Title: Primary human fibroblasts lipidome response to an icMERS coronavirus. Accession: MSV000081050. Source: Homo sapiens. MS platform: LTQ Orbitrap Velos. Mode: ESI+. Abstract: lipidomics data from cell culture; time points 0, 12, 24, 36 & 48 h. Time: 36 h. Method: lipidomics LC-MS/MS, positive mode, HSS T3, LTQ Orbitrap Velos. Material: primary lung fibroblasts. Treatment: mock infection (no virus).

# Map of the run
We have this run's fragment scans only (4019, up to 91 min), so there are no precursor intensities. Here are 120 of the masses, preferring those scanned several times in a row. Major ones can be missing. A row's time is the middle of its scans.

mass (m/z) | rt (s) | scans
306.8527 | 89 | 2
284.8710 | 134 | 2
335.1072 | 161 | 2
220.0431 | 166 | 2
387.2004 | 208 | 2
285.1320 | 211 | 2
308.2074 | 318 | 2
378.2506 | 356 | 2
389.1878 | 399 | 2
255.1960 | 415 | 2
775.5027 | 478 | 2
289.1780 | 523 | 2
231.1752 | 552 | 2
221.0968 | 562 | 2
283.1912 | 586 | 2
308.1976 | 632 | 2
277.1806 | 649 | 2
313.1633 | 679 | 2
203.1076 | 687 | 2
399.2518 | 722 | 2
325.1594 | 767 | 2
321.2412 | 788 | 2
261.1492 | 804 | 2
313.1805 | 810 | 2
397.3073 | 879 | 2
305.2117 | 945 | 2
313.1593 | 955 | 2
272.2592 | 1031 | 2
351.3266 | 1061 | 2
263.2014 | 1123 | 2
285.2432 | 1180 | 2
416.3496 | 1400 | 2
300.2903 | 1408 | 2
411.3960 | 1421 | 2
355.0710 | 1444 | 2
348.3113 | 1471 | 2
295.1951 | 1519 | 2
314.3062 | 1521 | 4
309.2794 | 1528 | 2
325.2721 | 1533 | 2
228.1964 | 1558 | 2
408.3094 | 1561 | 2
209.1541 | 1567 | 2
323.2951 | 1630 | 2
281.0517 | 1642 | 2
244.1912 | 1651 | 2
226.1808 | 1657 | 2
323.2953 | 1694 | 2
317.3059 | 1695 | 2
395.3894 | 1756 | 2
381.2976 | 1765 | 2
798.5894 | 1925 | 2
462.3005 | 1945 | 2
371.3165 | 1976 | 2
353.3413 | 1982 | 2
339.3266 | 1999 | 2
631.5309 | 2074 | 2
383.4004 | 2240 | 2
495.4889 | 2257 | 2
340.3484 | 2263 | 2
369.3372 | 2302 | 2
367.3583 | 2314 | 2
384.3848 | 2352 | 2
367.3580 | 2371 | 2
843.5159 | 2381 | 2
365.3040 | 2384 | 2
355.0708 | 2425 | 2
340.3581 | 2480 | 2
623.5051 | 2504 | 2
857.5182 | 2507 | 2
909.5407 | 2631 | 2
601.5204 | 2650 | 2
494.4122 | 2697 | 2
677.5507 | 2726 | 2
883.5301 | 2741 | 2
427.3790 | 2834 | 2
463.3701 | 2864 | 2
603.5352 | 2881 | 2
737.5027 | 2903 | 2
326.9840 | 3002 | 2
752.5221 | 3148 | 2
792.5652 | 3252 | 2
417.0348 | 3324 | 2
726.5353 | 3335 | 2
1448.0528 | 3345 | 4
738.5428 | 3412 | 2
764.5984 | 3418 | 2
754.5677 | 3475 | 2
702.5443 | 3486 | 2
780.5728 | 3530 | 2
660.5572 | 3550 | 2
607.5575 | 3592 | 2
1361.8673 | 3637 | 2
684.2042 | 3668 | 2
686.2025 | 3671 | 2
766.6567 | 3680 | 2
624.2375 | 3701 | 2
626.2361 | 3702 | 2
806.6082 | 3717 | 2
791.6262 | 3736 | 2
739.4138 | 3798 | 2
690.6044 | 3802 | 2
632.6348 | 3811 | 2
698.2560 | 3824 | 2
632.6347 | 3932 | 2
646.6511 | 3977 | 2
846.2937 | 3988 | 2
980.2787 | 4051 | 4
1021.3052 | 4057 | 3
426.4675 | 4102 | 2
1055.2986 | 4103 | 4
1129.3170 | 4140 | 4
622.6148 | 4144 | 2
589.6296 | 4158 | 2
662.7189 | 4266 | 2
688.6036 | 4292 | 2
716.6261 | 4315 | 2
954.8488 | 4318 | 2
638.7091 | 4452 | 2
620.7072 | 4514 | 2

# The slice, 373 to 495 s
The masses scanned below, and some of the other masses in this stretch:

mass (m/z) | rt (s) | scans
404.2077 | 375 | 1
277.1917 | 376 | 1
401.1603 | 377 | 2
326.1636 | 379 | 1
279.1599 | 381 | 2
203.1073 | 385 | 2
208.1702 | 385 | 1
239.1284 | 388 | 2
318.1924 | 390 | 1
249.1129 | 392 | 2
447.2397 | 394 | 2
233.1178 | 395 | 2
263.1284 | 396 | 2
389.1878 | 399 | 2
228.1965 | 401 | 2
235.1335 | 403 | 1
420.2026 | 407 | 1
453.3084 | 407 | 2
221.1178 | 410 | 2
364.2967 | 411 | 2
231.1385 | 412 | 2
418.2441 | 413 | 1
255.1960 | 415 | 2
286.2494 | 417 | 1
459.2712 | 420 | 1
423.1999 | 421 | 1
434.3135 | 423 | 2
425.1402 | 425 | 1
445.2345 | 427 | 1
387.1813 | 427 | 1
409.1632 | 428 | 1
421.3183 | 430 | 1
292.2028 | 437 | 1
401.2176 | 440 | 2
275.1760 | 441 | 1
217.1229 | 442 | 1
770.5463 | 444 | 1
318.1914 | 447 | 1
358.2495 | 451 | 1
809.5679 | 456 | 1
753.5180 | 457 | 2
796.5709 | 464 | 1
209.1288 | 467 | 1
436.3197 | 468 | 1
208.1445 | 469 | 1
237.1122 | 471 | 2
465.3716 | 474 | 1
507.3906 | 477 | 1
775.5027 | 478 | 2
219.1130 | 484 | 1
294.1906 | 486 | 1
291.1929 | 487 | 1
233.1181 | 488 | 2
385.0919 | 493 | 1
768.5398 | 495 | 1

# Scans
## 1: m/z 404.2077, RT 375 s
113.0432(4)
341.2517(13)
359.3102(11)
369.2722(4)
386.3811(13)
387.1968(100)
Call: Best ion formula, uncertain: C22H30NO6+. A better scan would help confirm this. Some main peaks are unassigned, so the spectrum may be mixed.

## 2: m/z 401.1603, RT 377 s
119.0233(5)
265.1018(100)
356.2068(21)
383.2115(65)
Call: C22H25O7+; most likely C22H24O7 as [M+H]+. No structure assigned. A better scan would help confirm this. Confidence 0.74.
Ranked candidates for C22H24O7 [M+H]+: Cc1ccc(C(=O)OCC2OC(O)C(C)(O)C2OC(=O)c2ccc(C)cc2)cc1 35%; COC(=O)CC(OC(=O)c1ccccc1C)C(O)COC(=O)c1ccccc1C 4%; something else 61%
Assigned peaks: 265.1018 C21H13+

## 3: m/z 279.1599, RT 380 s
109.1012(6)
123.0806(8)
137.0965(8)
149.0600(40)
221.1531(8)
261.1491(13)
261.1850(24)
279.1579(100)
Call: Composition C16H23O4+; not identified further. Confidence 1.00.
Ranked candidates for C16H22O4 [M+H]+: Dibutyl phthalate, CCCCOC(=O)c1ccccc1C(=O)OCCCC 21%; something else 79%
Assigned peaks: 279.1579 C16H23O4+ (precursor); 261.1491 C16H21O3+ (loss of H2O); 221.1531 C14H21O2+ (loss of C2H2O2); 149.0600 C9H9O2+ (loss of C7H14O2); 137.0965 C9H13O+ (loss of C7H10O3); 123.0806 C8H11O+ (loss of C8H12O3); 109.1012 C8H13+ (loss of C8H10O4)

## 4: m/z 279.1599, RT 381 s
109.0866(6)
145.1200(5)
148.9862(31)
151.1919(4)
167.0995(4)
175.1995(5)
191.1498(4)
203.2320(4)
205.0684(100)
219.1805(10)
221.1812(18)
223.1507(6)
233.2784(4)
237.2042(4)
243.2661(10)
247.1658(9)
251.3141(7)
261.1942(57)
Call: Composition C16H23O4+; not identified further. A better scan would help confirm this. Some main peaks are unassigned, so the spectrum may be mixed.

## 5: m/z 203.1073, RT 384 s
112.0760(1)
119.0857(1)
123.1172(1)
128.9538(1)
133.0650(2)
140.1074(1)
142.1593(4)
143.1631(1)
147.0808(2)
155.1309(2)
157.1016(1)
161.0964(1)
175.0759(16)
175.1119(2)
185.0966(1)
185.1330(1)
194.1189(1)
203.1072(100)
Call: Best ion formula, uncertain: C13H15O2+. This spectrum alone may not be enough to confirm it. Confidence 0.68.
Assigned peaks: 203.1072 C13H15O2+ (precursor); 185.0966 C13H13O+ (loss of H2O); 175.1119 C12H15O+ (loss of CO); 175.0759 C11H11O2+ (loss of C2H4); 161.0964 C11H13O+ (loss of C2H2O); 157.1016 C12H13+ (loss of CH2O2); 147.0808 C10H11O+ (loss of C3H4O); 133.0650 C9H9O+ (loss of C4H6O)

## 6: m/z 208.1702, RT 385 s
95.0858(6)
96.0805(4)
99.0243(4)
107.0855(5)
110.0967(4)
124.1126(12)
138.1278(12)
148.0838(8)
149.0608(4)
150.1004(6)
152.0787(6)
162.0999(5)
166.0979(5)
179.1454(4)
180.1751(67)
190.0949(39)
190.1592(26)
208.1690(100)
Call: Best ion formula, uncertain: C13H22NO+. A better scan would help confirm this. Confidence 0.79.
Assigned peaks: 208.1690 C13H22NO+ (precursor); 190.1592 C13H20N+ (loss of H2O); 180.1751 C12H22N+ (loss of CO); 138.1278 C9H16N+ (loss of C4H6O); 124.1126 C8H14N+ (loss of C5H8O); 110.0967 C7H12N+ (loss of C6H10O); 107.0855 C8H11+ (loss of C5H11NO); 96.0805 C6H10N+ (loss of C7H12O); 95.0858 C7H11+ (loss of C6H11NO)

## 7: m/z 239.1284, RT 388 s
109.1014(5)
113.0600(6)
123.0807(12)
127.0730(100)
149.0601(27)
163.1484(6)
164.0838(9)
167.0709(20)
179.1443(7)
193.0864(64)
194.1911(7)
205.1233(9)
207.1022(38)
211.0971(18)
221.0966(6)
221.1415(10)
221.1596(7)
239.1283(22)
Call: Best ion formula, uncertain: C13H19O4+. Confidence 0.59.
Assigned peaks: 239.1283 C13H19O4+ (precursor); 211.0971 C11H15O4+ (loss of C2H4); 207.1022 C12H15O3+ (loss of CH4O); 193.0864 C11H13O3+ (loss of C2H6O); 167.0709 C9H11O3+ (loss of C4H8O); 149.0601 C9H9O2+ (loss of C4H10O2); 123.0807 C8H11O+ (loss of C5H8O3); 113.0600 C6H9O2+ (loss of C7H10O2); 109.1014 C8H13+ (loss of C5H6O4)

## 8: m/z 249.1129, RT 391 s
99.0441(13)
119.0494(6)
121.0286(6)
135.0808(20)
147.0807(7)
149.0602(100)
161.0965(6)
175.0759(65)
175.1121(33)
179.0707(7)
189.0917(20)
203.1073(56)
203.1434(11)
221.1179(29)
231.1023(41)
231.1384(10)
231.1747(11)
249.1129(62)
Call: Composition C14H17O4+; not identified further. Confidence 1.00.
Assigned peaks: 249.1129 C14H17O4+ (precursor); 231.1023 C14H15O3+ (loss of H2O); 221.1179 C13H17O3+ (loss of CO); 203.1073 C13H15O2+ (loss of CH2O2); 189.0917 C12H13O2+ (loss of C2H4O2); 179.0707 C10H11O3+ (loss of C4H6O); 175.1121 C12H15O+ (loss of C2H2O3); 175.0759 C11H11O2+ (loss of C3H6O2); 161.0965 C11H13O+ (loss of C3H4O3); 149.0602 C9H9O2+ (loss of C5H8O2); 147.0807 C10H11O+ (loss of C4H6O3); 135.0808 C9H11O+ (loss of C5H6O3); 121.0286 C7H5O2+ (loss of C7H12O2); 119.0494 C8H7O+ (loss of C6H10O3); 99.0441 C5H7O2+ (loss of C9H10O2)

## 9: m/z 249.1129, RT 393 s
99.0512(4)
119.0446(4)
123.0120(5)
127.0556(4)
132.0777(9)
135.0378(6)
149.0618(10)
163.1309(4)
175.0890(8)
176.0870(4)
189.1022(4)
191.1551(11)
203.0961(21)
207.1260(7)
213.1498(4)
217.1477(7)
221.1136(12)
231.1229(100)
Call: Composition C14H17O4+; not identified further. A better scan would help confirm this. Some main peaks are unassigned, so the spectrum may be mixed.

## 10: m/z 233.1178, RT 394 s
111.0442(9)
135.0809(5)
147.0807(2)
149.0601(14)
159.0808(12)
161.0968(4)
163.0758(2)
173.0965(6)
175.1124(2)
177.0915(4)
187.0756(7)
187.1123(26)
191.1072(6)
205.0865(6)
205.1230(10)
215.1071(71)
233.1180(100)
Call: Composition C14H17O3+; not identified further. Confidence 0.99.
Assigned peaks: 233.1180 C14H17O3+ (precursor); 215.1071 C14H15O2+ (loss of H2O); 205.1230 C13H17O2+ (loss of CO); 205.0865 C12H13O3+ (loss of C2H4); 191.1072 C12H15O2+ (loss of C2H2O); 187.1123 C13H15O+ (loss of CH2O2); 187.0756 C12H11O2+ (loss of C2H6O); 177.0915 C11H13O2+ (loss of C3H4O); 173.0965 C12H13O+ (loss of C2H4O2); 161.0968 C11H13O+ (loss of C3H4O2); 159.0808 C11H11O+ (loss of C3H6O2); 149.0601 C9H9O2+ (loss of C5H8O); 135.0809 C9H11O+ (loss of C5H6O2); 111.0442 C6H7O2+ (loss of C8H10O)

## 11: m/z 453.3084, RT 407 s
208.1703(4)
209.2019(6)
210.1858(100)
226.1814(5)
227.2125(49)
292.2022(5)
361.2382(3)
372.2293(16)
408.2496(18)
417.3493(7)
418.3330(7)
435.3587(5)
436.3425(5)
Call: Best ion formula, uncertain: C23H41N4O5+. Confidence 0.51.
Assigned peaks: 408.2496 C21H34N3O5+ (loss of C2H7N); 372.2293 C21H30N3O3+; 292.2022 C16H26N3O2+ (loss of C7H15NO3); 227.2125 C13H27N2O+; 226.1814 C13H24NO2+; 210.1858 C13H24NO+; 209.2019 C13H25N2+

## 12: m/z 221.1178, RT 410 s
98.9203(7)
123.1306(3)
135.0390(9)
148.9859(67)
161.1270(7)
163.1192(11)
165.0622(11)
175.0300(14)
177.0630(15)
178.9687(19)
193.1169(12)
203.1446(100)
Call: Composition C13H17O3+; not identified further. A better scan would help confirm this. Some main peaks are unassigned, so the spectrum may be mixed.

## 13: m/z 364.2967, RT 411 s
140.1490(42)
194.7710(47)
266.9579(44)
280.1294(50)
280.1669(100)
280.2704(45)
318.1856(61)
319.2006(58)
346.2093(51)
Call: Best ion formula, uncertain: C21H38N3O2+. A better scan would help confirm this.

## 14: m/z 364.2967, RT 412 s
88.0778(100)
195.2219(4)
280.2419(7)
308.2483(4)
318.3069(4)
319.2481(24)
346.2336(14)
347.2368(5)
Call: Best ion formula, uncertain: C21H38N3O2+. A better scan would help confirm this. Some main peaks are unassigned, so the spectrum may be mixed.

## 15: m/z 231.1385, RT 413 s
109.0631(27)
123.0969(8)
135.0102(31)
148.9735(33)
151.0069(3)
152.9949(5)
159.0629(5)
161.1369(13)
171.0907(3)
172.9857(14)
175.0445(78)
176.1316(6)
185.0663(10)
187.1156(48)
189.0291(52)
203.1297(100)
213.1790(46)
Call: Composition C15H19O2+; not identified further. A better scan would help confirm this. Some main peaks are unassigned, so the spectrum may be mixed.

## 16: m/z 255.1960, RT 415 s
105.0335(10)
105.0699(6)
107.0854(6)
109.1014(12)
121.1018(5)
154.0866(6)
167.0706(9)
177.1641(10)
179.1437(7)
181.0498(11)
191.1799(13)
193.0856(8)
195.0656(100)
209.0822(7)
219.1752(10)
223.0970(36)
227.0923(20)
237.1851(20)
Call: C15H27O3+; most likely C15H26O3 as [M+H]+. No structure assigned. Some main peaks are unassigned, so the spectrum may be mixed.

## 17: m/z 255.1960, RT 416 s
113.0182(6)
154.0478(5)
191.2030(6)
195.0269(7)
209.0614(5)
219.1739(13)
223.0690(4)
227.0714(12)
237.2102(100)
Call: Best ion formula, uncertain: C15H27O3+. Some main peaks are unassigned, so the spectrum may be mixed.

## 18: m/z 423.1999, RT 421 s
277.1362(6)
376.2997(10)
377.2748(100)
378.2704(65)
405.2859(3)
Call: Best ion formula, uncertain: C20H32NaO8+. Another ion of the same compound would help confirm this. Some main peaks are unassigned, so the spectrum may be mixed.

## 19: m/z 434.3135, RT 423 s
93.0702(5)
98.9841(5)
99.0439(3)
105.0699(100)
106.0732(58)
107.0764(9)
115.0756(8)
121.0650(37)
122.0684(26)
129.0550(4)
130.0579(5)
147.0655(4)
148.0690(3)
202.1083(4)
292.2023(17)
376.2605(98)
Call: By mass alone: 121.0650 C8H9O+, 115.0756 C6H11O2+, 105.0699 C8H9+. No formula scored well. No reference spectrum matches.

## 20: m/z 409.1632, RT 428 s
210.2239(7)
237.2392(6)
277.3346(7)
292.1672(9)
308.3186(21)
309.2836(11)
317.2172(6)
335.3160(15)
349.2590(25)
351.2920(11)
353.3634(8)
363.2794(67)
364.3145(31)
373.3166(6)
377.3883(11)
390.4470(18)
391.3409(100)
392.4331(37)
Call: Best ion formula, uncertain: C22H26NaO6+.

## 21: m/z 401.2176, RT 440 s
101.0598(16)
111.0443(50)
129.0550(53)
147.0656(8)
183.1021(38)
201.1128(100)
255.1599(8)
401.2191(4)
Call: Composition C20H33O8+; not identified further. Confidence 1.00.
Assigned peaks: 401.2191 C20H33O8+ (precursor); 255.1599 C14H23O4+ (loss of C6H10O4); 201.1128 C10H17O4+; 183.1021 C10H15O3+; 147.0656 C6H11O4+; 129.0550 C6H9O3+; 111.0443 C6H7O2+; 101.0598 C5H9O2+

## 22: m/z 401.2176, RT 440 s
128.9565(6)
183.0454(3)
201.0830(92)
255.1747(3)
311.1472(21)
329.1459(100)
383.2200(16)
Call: Best ion formula, uncertain: C20H33O8+. A better scan would help confirm this. Some main peaks are unassigned, so the spectrum may be mixed.

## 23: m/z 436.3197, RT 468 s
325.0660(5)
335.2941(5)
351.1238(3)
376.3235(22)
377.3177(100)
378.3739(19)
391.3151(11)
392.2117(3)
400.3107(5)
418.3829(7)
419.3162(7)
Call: Formula candidates: C22H47NO5P+ 0.12. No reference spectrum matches.

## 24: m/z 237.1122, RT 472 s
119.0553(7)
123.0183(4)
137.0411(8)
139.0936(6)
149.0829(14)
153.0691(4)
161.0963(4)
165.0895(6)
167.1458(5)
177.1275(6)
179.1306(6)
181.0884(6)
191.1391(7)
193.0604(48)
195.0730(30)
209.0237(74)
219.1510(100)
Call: Composition C13H17O4+; not identified further. A better scan would help confirm this. Some main peaks are unassigned, so the spectrum may be mixed.

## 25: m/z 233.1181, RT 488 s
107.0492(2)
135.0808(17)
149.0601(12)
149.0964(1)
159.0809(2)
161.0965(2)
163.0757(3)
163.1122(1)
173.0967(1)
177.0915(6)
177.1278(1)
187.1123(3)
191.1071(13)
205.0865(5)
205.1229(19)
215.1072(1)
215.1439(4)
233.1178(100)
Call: Composition C14H17O3+; not identified further. Confidence 0.99.
Assigned peaks: 233.1178 C14H17O3+ (precursor); 215.1072 C14H15O2+ (loss of H2O); 205.1229 C13H17O2+ (loss of CO); 205.0865 C12H13O3+ (loss of C2H4); 191.1071 C12H15O2+ (loss of C2H2O); 187.1123 C13H15O+ (loss of CH2O2); 177.1278 C12H17O+ (loss of C2O2); 177.0915 C11H13O2+ (loss of C3H4O); 173.0967 C12H13O+ (loss of C2H4O2); 163.1122 C11H15O+ (loss of C3H2O2); 163.0757 C10H11O2+ (loss of C4H6O); 161.0965 C11H13O+ (loss of C3H4O2); 159.0809 C11H11O+ (loss of C3H6O2); 149.0964 C10H13O+ (loss of C4H4O2); 149.0601 C9H9O2+ (loss of C5H8O); 135.0808 C9H11O+ (loss of C5H6O2); 107.0492 C7H7O+ (loss of C7H10O2)

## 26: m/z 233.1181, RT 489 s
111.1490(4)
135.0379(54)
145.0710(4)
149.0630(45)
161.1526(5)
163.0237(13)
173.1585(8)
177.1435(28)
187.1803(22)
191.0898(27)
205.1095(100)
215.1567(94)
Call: Composition C14H17O3+; not identified further. A better scan would help confirm this. Some main peaks are unassigned, so the spectrum may be mixed.

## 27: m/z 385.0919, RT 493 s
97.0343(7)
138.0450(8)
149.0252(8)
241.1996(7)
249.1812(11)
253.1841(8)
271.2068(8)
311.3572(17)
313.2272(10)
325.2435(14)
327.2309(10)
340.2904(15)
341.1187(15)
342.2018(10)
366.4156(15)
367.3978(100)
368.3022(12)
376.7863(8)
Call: Best ion formula, uncertain: C20H17O8+. A better scan would help confirm this. Some main peaks are unassigned, so the spectrum may be mixed.

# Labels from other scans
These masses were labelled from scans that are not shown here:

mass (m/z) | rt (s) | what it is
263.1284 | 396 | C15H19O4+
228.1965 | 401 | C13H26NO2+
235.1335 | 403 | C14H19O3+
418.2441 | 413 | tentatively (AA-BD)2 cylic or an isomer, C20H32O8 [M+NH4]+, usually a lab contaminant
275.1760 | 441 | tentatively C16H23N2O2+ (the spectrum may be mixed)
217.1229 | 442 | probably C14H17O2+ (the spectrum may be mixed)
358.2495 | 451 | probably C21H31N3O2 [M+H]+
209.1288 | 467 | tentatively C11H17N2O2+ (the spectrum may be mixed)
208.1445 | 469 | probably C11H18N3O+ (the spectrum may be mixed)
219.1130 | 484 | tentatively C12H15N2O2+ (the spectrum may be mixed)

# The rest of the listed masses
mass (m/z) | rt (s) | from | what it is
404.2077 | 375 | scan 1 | tentatively C22H30NO6+ (the spectrum may be mixed)
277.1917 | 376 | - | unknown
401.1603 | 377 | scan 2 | probably C22H24O7 [M+H]+
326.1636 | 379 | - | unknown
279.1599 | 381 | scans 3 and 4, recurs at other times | C16H23O4+ (perhaps background, or a peak's tail)
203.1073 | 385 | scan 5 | tentatively C13H15O2+
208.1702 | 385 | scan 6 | tentatively C13H22NO+
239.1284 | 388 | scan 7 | tentatively C13H19O4+
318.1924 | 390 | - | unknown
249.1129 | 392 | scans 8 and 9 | C14H17O4+
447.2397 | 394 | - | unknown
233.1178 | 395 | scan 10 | C14H17O3+
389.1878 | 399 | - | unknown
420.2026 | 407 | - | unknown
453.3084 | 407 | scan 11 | tentatively C23H41N4O5+
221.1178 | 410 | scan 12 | probably C13H17O3+ (the spectrum may be mixed)
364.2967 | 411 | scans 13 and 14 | tentatively C21H38N3O2+
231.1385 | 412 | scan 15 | probably C15H19O2+ (the spectrum may be mixed)
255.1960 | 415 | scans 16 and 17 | probably C15H26O3 [M+H]+ (the spectrum may be mixed)
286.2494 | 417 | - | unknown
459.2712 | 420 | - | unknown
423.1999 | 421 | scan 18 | tentatively C20H32NaO8+ (the spectrum may be mixed)
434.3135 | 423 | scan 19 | unknown
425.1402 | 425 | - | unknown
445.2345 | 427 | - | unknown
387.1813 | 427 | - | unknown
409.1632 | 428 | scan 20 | tentatively C22H26NaO6+
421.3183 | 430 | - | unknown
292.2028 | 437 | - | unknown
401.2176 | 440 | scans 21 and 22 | C20H33O8+
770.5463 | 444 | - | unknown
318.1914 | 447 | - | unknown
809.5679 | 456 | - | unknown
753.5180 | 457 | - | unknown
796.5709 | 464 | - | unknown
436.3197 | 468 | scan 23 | unknown
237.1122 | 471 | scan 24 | probably C13H17O4+ (the spectrum may be mixed)
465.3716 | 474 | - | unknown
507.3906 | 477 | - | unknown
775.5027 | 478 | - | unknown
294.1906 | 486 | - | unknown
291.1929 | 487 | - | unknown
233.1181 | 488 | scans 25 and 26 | C14H17O3+
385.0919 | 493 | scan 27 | tentatively C20H17O8+ (the spectrum may be mixed)
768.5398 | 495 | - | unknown